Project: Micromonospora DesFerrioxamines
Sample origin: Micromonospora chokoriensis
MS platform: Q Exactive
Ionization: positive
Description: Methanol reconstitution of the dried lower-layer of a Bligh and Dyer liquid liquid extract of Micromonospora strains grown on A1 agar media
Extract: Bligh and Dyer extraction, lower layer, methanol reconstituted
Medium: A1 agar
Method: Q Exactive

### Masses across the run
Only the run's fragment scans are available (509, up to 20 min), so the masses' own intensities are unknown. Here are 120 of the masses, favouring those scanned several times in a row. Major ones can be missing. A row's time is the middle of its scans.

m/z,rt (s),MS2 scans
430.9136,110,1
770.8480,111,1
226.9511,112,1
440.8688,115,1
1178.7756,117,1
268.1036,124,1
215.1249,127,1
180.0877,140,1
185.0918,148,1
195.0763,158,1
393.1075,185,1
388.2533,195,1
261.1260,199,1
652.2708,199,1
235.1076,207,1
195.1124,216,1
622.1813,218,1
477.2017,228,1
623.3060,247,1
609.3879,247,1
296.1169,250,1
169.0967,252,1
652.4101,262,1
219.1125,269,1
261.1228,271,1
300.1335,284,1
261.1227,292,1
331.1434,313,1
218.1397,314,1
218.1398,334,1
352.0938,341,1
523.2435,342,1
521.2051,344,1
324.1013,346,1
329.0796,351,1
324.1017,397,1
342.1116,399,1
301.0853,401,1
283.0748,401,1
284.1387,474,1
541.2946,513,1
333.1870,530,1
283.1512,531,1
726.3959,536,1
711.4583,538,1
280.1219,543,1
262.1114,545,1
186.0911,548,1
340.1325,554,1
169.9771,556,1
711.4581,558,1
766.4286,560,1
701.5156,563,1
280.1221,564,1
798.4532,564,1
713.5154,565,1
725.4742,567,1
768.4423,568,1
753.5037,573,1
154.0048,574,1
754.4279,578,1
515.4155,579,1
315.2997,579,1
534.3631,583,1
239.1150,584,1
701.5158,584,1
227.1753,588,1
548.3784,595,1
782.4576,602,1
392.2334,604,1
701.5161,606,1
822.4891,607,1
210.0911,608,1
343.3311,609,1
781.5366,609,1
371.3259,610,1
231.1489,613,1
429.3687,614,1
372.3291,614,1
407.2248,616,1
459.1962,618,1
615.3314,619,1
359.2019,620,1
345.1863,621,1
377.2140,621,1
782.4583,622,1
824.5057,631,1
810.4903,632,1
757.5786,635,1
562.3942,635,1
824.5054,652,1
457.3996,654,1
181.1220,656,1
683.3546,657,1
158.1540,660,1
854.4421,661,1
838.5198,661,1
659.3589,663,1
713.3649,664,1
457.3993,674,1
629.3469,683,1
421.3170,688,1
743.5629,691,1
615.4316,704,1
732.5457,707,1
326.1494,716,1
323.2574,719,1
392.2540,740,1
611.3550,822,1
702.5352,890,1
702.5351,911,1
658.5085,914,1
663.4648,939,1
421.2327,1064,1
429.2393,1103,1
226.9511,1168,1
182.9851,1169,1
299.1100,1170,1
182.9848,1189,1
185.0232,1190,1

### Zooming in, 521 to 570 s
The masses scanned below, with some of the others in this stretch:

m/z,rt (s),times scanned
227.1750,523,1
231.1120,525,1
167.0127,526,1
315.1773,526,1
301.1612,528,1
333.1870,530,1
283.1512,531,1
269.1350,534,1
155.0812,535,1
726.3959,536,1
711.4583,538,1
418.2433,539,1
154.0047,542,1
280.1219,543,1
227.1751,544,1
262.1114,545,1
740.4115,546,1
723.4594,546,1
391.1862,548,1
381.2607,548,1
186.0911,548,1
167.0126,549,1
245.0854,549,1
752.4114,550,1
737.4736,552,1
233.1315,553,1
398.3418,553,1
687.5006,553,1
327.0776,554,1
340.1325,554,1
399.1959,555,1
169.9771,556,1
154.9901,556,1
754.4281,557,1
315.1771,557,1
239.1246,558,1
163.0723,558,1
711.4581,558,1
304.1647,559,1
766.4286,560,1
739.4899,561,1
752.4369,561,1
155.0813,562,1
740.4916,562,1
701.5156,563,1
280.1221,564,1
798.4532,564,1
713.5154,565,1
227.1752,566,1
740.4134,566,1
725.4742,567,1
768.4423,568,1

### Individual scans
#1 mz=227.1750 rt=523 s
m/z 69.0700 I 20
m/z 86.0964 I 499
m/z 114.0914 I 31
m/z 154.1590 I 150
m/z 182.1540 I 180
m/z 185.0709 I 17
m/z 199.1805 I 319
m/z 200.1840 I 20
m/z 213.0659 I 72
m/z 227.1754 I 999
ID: Tentatively Cyclo(L-leucyl-leucyl), CC(C)CC1NC(=O)C(CC(C)C)NC1=O or a related isomer (C12H22N2O2, [M+H]+). Likely class: Carboxylic acids and derivatives.
Fragment ions: 227.1754 precursor | 199.1805 C11H23N2O+ (CO lost) | 182.1540 C11H20NO+ (CH3NO lost) | 154.1590 C10H20N+ (C2H3NO2 lost) | 114.0914 C6H12NO+ | 86.0964 C5H12N+ | 69.0700 C5H9+

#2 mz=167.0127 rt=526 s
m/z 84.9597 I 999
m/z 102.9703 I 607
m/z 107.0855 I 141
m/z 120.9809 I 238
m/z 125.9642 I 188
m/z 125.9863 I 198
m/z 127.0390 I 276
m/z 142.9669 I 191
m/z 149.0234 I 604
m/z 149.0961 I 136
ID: No confident formula. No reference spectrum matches.

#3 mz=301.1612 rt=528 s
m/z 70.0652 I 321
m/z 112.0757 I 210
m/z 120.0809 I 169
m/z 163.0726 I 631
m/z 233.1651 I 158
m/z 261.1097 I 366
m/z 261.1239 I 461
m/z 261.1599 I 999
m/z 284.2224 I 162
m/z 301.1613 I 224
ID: Low-mass fragments fit 70.0652 C4H8N+. No confident formula. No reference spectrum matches.

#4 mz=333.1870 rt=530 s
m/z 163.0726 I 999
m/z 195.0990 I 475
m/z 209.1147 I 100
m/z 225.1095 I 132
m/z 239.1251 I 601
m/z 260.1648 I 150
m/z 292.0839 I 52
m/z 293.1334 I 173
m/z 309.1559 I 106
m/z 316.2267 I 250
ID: Tentative composition C12H25N6O5+. The call may need more than this one scan.
Fragment ions: 239.1251 C9H15N6O2+ | 163.0726 C6H7N6+
Ranked candidates for C12H24N6O5 [M+H]+: COCN(COC)c1nc(NCO)nc(N(COC)COC)n1: 12% | COCNc1nc(N(CO)COC)nc(N(COC)COC)n1: 7% | COCN(C)c1nc(N(CO)COC)nc(N(CO)COC)n1: 3% | other: 78%

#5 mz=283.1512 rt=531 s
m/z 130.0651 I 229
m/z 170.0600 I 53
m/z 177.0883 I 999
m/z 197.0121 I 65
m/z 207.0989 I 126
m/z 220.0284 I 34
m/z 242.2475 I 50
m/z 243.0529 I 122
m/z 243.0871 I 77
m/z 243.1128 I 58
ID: Low-mass fragments fit 130.0651 C9H8N+. No confident formula. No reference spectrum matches.

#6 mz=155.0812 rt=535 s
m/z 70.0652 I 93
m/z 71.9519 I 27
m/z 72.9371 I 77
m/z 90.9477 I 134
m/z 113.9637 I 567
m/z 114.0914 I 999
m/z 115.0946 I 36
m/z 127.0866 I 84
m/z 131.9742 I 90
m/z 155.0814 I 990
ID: Ion formula C7H11N2O2+; adduct and structure open. Much of the strong signal is not assigned to this ion.

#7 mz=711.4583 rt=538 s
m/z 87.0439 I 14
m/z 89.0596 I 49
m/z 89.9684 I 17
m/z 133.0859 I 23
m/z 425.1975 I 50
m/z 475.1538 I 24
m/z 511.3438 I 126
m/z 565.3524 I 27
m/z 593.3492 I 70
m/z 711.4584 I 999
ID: Low-mass fragments fit 133.0859 C6H13O3+, 89.0596 C4H9O2+, 87.0439 C4H7O2+. No confident formula. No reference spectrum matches.

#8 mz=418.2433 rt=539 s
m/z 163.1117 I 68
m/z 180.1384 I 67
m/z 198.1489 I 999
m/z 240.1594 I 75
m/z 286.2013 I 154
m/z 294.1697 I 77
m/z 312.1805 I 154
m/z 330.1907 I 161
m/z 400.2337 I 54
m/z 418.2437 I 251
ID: C20H36NO8+ fits the precursor's mass; [M+H]+ of C20H35NO8. Structure not assigned.
Fragment ions: 418.2437 precursor | 400.2337 C20H34NO7+ (H2O lost) | 330.1907 C16H28NO6+ (C4H8O2 lost) | 312.1805 C16H26NO5+ | 286.2013 C15H28NO4+ | 240.1594 C13H22NO3+ | 198.1489 C11H20NO2+ | 180.1384 C11H18NO+ | 163.1117 C11H15O+

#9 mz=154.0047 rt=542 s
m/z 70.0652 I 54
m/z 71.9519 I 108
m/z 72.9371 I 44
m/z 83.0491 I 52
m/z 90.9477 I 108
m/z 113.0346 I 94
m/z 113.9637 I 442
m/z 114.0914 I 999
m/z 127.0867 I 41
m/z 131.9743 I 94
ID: No confident formula. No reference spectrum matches.

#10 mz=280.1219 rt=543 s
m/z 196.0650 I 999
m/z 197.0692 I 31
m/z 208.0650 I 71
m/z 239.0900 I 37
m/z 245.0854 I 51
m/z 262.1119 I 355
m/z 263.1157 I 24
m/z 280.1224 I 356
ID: C12H18N5OS+; most likely C12H17N5OS as [M+H]+. No structure assigned.
Fragment ions: 280.1224 precursor | 262.1119 C12H16N5S+ (H2O lost) | 245.0854 C12H13N4S+ (H2O + NH3 lost) | 208.0650 C8H10N5S+ (C4H8O lost) | 196.0650 C7H10N5S+ (C5H8O lost)
Ranked candidates for C12H17N5OS [M+H]+: CSc1nc(NCC=C(C)CO)c2c(ncn2C)n1: 19% | CSc1nc(NCC=C(C)CO)c2ncn(C)c2n1 (in silico): 6% | CSc1nc(N(C)CC=C(C)CO)c2[nH]cnc2n1 (in silico): 4% | other: 71%

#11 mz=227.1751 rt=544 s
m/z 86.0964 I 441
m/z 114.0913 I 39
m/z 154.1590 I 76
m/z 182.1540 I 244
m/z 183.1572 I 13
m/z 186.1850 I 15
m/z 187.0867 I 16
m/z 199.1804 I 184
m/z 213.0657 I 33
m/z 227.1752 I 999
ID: Ion formula C12H23N2O2+; adduct and structure open.
Fragment ions: 227.1752 precursor | 199.1804 C11H23N2O+ (CO lost) | 182.1540 C11H20NO+ (CH3NO lost) | 154.1590 C10H20N+ (C2H3NO2 lost) | 114.0913 C6H12NO+ | 86.0964 C5H12N+

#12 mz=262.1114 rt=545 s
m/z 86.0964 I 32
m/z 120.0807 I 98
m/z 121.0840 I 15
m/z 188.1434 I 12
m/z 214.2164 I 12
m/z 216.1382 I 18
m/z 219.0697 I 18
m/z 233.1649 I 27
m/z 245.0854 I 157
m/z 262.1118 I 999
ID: C12H16N5S+; most likely C12H15N5S as [M+H]+. No structure assigned.
Fragment ions: 262.1118 precursor | 245.0854 C12H13N4S+ (NH3 lost) | 219.0697 C10H11N4S+ (C2H5N lost) | 120.0807 C8H10N+ | 86.0964 C5H12N+

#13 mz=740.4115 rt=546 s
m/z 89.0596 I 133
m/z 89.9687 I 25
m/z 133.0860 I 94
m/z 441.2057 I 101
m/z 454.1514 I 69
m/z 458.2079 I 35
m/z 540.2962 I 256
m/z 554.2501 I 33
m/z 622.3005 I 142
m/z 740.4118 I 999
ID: Low-mass fragments fit 133.0860 C6H13O3+, 89.0596 C4H9O2+. No confident formula. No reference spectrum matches.

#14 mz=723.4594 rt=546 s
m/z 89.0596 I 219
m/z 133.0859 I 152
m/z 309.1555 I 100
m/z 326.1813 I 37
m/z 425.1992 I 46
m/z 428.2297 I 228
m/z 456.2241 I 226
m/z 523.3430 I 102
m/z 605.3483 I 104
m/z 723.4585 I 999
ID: Low-mass fragments fit 133.0859 C6H13O3+, 89.0596 C4H9O2+. No confident formula. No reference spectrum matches.

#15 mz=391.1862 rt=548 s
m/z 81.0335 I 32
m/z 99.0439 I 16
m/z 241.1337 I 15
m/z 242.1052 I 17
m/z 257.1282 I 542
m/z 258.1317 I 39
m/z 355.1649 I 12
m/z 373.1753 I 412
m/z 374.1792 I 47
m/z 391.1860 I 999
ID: C20H27N2O6+; most likely C20H26N2O6 as [M+H]+. No structure assigned.
Fragment ions: 391.1860 precursor | 373.1753 C20H25N2O5+ (H2O lost) | 257.1282 C15H17N2O2+ | 81.0335 C5H5O+

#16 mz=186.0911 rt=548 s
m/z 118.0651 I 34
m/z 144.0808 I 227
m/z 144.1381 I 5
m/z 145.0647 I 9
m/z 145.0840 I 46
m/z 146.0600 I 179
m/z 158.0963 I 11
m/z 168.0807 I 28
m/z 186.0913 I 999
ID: Ion formula C12H12NO+; adduct and structure open.
Fragment ions: 186.0913 precursor | 168.0807 C12H10N+ (H2O lost) | 158.0963 C11H12N+ (CO lost) | 146.0600 C9H8NO+ (C3H4 lost) | 145.0647 C10H9O+ (C2H3N lost) | 144.0808 C10H10N+ (C2H2O lost) | 118.0651 C8H8N+ (C4H4O lost)

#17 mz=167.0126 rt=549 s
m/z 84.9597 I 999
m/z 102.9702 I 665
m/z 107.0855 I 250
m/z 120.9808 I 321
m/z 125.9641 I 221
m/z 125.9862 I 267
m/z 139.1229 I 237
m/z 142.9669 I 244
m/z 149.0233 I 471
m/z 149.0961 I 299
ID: No confident formula. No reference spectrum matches.

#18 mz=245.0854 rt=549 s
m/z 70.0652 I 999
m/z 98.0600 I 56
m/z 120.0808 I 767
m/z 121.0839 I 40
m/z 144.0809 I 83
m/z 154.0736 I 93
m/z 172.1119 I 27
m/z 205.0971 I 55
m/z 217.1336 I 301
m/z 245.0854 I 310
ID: Comes out with scan 12, and together they fit one molecule, C12H15N5S, as [M+H]+ there and [M+H-NH3]+ here. So this ion is probably C12H13N4S+.
Fragment ions: 245.0854 precursor | 144.0809 C10H10N+ | 120.0808 C8H10N+ | 70.0652 C4H8N+

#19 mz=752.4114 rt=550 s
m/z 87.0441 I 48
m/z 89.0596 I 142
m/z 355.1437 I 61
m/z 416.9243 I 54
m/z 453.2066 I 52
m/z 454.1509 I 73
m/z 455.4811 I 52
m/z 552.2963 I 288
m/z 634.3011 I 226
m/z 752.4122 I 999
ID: Low-mass fragments fit 89.0596 C4H9O2+, 87.0441 C4H7O2+. No confident formula. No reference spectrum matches.

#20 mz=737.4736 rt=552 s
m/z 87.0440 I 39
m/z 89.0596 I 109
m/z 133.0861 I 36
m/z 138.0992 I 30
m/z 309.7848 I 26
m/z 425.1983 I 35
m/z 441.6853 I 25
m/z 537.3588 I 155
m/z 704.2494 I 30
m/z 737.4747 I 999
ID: Low-mass fragments fit 133.0861 C6H13O3+, 89.0596 C4H9O2+, 87.0440 C4H7O2+. No confident formula. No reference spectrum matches.

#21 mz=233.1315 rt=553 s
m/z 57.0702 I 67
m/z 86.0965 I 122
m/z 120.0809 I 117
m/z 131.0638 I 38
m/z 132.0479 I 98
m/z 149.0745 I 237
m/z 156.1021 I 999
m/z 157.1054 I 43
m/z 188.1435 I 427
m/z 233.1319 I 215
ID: Tentative composition C10H21N2O2S+. The call may need more than this one scan.
Fragment ions: 233.1319 precursor | 156.1021 C8H14NO2+ (C2H7NS lost) | 149.0745 C5H13N2OS+ (C5H8O lost) | 132.0479 C5H10NOS+ | 120.0809 C8H10N+ | 86.0965 C5H12N+ | 57.0702 C4H9+

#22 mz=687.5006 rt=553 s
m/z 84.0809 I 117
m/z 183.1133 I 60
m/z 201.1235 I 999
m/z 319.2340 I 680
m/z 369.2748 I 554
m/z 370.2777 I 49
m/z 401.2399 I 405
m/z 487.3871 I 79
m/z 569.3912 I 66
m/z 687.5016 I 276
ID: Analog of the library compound (CCCCCCCCCCCCCC(=O)N(O)CCCCCNC(=O)CCC(=O)N(O)CCCCCNC(=O)CCC(=O)N(O)CCCCCN); mass difference -42.0470, -C3H6. 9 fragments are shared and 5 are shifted. Ion C34H67N6O8+, neutral C34H66N6O8. Suggests C3H6 fewer (shorter chain). The formula is firmer than the structure.
Fragment ions: 687.5016 precursor | 569.3912 C29H53N4O7+ | 401.2399 C18H33N4O6+ | 201.1235 C9H17N2O3+ | 183.1133 C9H15N2O2+

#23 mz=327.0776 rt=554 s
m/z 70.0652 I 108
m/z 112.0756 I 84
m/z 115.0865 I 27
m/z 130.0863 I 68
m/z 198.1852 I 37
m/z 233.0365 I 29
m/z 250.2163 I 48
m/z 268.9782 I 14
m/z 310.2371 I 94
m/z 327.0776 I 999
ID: Low-mass fragments fit 130.0863 C6H12NO2+, 115.0865 C5H11N2O+, 112.0756 C6H10NO+, 70.0652 C4H8N+. No confident formula. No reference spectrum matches.

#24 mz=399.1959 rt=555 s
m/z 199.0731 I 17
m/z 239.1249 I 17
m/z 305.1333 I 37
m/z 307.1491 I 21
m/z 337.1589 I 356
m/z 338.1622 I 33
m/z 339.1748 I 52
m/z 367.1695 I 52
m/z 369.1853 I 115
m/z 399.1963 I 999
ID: [M+Na]+ of C14H28N6O6, probably COCN(CO)c1nc(N(COC)COC)nc(N(COC)COC)n1. Likely class: Organonitrogen compounds.
Fragment ions: 399.1963 precursor | 369.1853 C13H26N6NaO5+ (CH2O lost) | 367.1695 C13H24N6NaO5+ (CH4O lost) | 339.1748 C12H24N6NaO4+ (C2H4O2 lost) | 337.1589 C12H22N6NaO4+ (C2H6O2 lost) | 307.1491 C11H20N6NaO3+ (C3H8O3 lost)
Ranked candidates for C14H28N6O6 [M+Na]+: COCN(CO)c1nc(N(COC)COC)nc(N(COC)COC)n1: 79% | COCN(COC)c1nc(N(COC)COC)nc(N(COC)OC)n1: 6% | other: 15%

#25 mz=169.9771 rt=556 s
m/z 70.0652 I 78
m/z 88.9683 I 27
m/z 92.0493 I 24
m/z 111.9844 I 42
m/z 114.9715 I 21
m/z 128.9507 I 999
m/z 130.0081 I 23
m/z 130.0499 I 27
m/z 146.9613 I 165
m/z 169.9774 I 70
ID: Reads as inorganic or metal-containing ion.

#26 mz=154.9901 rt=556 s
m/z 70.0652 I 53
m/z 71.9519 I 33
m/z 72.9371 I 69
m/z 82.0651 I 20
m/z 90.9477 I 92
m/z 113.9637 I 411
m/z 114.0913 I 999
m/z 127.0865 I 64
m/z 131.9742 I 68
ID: No confident formula. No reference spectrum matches.

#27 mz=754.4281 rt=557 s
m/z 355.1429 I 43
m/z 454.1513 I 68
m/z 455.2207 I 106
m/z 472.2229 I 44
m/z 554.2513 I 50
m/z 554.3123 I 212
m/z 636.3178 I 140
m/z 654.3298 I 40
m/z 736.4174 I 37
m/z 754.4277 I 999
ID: Precursor loses H2O to 736.4174. No confident formula. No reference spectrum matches.

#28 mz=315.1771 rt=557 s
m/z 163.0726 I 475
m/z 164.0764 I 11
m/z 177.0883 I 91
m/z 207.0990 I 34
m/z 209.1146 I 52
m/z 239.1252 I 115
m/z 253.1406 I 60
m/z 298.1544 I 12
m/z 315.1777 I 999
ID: No confident formula. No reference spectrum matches.

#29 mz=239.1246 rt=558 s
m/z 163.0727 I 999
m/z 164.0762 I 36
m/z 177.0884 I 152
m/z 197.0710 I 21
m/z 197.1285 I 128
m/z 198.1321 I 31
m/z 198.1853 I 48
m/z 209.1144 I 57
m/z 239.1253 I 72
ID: No confident formula. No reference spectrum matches.

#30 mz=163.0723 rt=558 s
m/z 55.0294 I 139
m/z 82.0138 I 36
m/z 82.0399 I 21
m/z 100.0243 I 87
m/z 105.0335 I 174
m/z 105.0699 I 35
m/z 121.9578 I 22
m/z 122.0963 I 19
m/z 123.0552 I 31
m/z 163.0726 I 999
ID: Low-mass fragments fit 123.0552 C6H7N2O+, 82.0399 C3H4N3+, 55.0294 C2H3N2+. No confident formula. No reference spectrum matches.

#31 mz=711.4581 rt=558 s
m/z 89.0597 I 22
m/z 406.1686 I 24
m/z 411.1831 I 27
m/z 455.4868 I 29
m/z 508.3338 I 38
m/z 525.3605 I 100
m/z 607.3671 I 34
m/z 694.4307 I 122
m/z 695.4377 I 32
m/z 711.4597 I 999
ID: Precursor loses NH3 to 694.4307. Low-mass fragments fit 89.0597 C4H9O2+. No confident formula. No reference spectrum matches.

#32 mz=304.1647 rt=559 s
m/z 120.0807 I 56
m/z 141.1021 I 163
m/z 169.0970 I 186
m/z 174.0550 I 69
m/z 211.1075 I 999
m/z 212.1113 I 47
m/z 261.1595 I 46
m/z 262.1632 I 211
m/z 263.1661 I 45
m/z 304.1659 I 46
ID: C16H22N3O3+; most likely C16H21N3O3 as [M+H]+. No structure assigned. Likely class: Carboxylic acids and derivatives. This scan alone may not settle the call.
Fragment ions: 304.1659 precursor | 261.1595 C15H21N2O2+ (HNCO lost) | 211.1075 C10H15N2O3+ (C6H7N lost) | 174.0550 C10H8NO2+ | 169.0970 C8H13N2O2+ | 141.1021 C7H13N2O+ | 120.0807 C8H10N+
Ranked candidates for C16H21N3O3 [M+H]+: CC(C)CC1NC(=O)C(CC(=O)Nc2ccccc2)NC1=O (in silico): 13% | other: 87%

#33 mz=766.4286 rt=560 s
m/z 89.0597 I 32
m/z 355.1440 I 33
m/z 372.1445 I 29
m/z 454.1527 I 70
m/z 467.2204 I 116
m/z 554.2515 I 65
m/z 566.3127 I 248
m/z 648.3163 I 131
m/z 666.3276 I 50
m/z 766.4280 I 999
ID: Low-mass fragments fit 89.0597 C4H9O2+. No confident formula. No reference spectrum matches.

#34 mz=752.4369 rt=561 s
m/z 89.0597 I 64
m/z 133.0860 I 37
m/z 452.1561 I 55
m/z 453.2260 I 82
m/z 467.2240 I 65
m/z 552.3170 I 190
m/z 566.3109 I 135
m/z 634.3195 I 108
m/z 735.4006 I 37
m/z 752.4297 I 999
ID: Low-mass fragments fit 133.0860 C6H13O3+, 89.0597 C4H9O2+. No confident formula. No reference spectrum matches.

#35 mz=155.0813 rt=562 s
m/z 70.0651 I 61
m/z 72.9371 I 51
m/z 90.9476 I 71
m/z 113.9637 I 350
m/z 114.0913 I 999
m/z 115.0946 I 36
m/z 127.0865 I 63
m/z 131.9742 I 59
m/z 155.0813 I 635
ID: Ion formula C7H11N2O2+; adduct and structure open. Much of the strong signal is not assigned to this ion.

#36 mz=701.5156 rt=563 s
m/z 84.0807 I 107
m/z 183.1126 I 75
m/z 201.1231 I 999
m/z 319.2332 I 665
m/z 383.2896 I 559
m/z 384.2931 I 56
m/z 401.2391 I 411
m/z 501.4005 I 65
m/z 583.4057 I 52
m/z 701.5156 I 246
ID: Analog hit: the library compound | CCCCCCCCCCCCCC(=O)N(O)CCCCCNC(=O)CCC(=O)N(O)CCCCCNC(=O)CCC(=O)N(O)CCCCCN | [M+H]+ | delta -28.0313 | -C2H4. 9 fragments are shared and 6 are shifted. Formula C35H68N6O8, [M+H]+. Probably C2H4 fewer (chain two carbons shorter); the site is not known. Treat the relationship as a lead only.
Fragment ions: 701.5156 precursor | 583.4057 C30H55N4O7+ | 501.4005 C26H53N4O5+ | 401.2391 C18H33N4O6+ | 383.2896 C21H39N2O4+ | 201.1231 C9H17N2O3+ | 183.1126 C9H15N2O2+

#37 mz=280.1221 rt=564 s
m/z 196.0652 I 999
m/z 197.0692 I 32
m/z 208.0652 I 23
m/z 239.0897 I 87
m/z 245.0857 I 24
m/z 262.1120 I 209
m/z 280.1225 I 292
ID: C12H18N5OS+; most likely C12H17N5OS as [M+H]+. No structure assigned.
Fragment ions: 280.1225 precursor | 262.1120 C12H16N5S+ (H2O lost) | 196.0652 C7H10N5S+ (C5H8O lost)
Ranked candidates for C12H17N5OS [M+H]+: CSc1nc(NCC=C(C)CO)c2c(ncn2C)n1: 19% | CSc1nc(NCC=C(C)CO)c2ncn(C)c2n1 (in silico): 6% | CSc1nc(N(C)CC=C(C)CO)c2[nH]cnc2n1 (in silico): 4% | other: 71%

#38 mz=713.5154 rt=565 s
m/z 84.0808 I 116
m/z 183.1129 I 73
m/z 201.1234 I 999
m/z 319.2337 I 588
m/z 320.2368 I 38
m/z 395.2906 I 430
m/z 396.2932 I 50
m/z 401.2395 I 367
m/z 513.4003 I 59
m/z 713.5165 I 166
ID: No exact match. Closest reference: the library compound, CCCCCCCCCCCCCC(=O)N(O)CCCCCNC(=O)CCC(=O)N(O)CCCCCNC(=O)CCC(=O)N(O)CCCCCN ([M+H]+ 729.5484), shifted by -16.0313 (-CH4). (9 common, 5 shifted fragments) Formula C36H68N6O8, [M+H]+. The formula is firmer than the structure.
Fragment ions: 713.5165 precursor | 401.2395 C18H33N4O6+ | 395.2906 C22H39N2O4+ | 201.1234 C9H17N2O3+ | 183.1129 C9H15N2O2+

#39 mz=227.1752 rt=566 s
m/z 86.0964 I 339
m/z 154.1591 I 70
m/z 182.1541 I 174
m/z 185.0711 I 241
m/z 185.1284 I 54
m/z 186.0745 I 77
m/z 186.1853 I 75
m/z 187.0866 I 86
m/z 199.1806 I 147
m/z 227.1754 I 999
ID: C12H23N2O2+; most likely C12H22N2O2 as [M+H]+. No structure assigned. Likely class: Carboxylic acids and derivatives.
Fragment ions: 227.1754 precursor | 199.1806 C11H23N2O+ (CO lost) | 185.1284 C9H17N2O2+ (C3H6 lost) | 182.1541 C11H20NO+ (CH3NO lost) | 154.1591 C10H20N+ (C2H3NO2 lost) | 86.0964 C5H12N+
Ranked candidates for C12H22N2O2 [M+H]+: Cyclo(L-leucyl-leucyl), CC(C)CC1NC(=O)C(CC(C)C)NC1=O: 12% | cyclo(L-isoleucyl-isoleucyl), CCC(C)C1NC(=O)C(C(C)CC)NC1=O: 6% | Cyclo-(Leu-Ile), CCC(C)C1N=C(O)C(CC(C)C)N=C1O: 6% | 3,3,6,6-tetraethylpiperazine-2,5-dione, CCC1(CC)NC(=O)C(CC)(CC)NC1=O: 3% | other: 73%

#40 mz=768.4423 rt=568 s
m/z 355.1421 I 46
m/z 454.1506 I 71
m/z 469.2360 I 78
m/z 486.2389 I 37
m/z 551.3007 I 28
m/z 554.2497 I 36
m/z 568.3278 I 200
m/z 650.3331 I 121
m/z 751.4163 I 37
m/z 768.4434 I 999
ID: Precursor loses NH3 to 751.4163. No confident formula. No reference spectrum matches.

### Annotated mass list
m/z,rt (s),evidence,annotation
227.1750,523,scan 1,"tentatively Cyclo(L-leucyl-leucyl) or an isomer, C12H22N2O2 [M+H]+"
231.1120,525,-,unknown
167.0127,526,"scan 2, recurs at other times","unknown (perhaps background, or a peak's tail)"
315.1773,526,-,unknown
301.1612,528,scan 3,unknown
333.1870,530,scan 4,tentatively C12H25N6O5+
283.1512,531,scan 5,unknown
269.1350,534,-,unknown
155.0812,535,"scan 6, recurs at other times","probably C7H11N2O2+ (the spectrum may be mixed) (perhaps background, or a peak's tail)"
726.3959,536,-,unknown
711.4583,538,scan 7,unknown
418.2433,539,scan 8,probably C20H35NO8 [M+H]+
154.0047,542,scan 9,unknown
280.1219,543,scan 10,probably C12H17N5OS [M+H]+
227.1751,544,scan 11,C12H23N2O2+
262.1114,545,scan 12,probably C12H15N5S [M+H]+
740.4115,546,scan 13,unknown
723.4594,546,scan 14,unknown
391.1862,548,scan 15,probably C20H26N2O6 [M+H]+
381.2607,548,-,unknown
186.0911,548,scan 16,C12H12NO+
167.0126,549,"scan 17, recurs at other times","unknown (perhaps background, or a peak's tail)"
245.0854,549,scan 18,tentatively C12H13N4S+
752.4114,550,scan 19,unknown
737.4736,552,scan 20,unknown
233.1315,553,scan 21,tentatively C10H21N2O2S+
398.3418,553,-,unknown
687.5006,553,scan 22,C34H67N6O8+
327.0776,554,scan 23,unknown
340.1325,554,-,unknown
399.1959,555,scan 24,"likely COCN(CO)c1nc(N(COC)COC)nc(N(COC)COC)n1, C14H28N6O6 [M+Na]+, usually a lab contaminant"
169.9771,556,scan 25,probably an inorganic or metal-containing ion
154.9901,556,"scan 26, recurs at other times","unknown (perhaps background, or a peak's tail)"
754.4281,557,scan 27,unknown
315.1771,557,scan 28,unknown
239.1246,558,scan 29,unknown
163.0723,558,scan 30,unknown
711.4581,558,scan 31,unknown
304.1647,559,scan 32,probably C16H21N3O3 [M+H]+
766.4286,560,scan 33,unknown
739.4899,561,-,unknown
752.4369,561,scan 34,unknown
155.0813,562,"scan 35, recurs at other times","probably C7H11N2O2+ (the spectrum may be mixed) (perhaps background, or a peak's tail)"
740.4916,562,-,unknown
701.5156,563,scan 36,probably C35H68N6O8 [M+H]+
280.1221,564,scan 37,probably C12H17N5OS [M+H]+
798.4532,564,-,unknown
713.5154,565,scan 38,probably C36H68N6O8 [M+H]+
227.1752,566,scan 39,probably C12H22N2O2 [M+H]+
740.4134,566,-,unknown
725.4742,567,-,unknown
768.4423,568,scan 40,unknown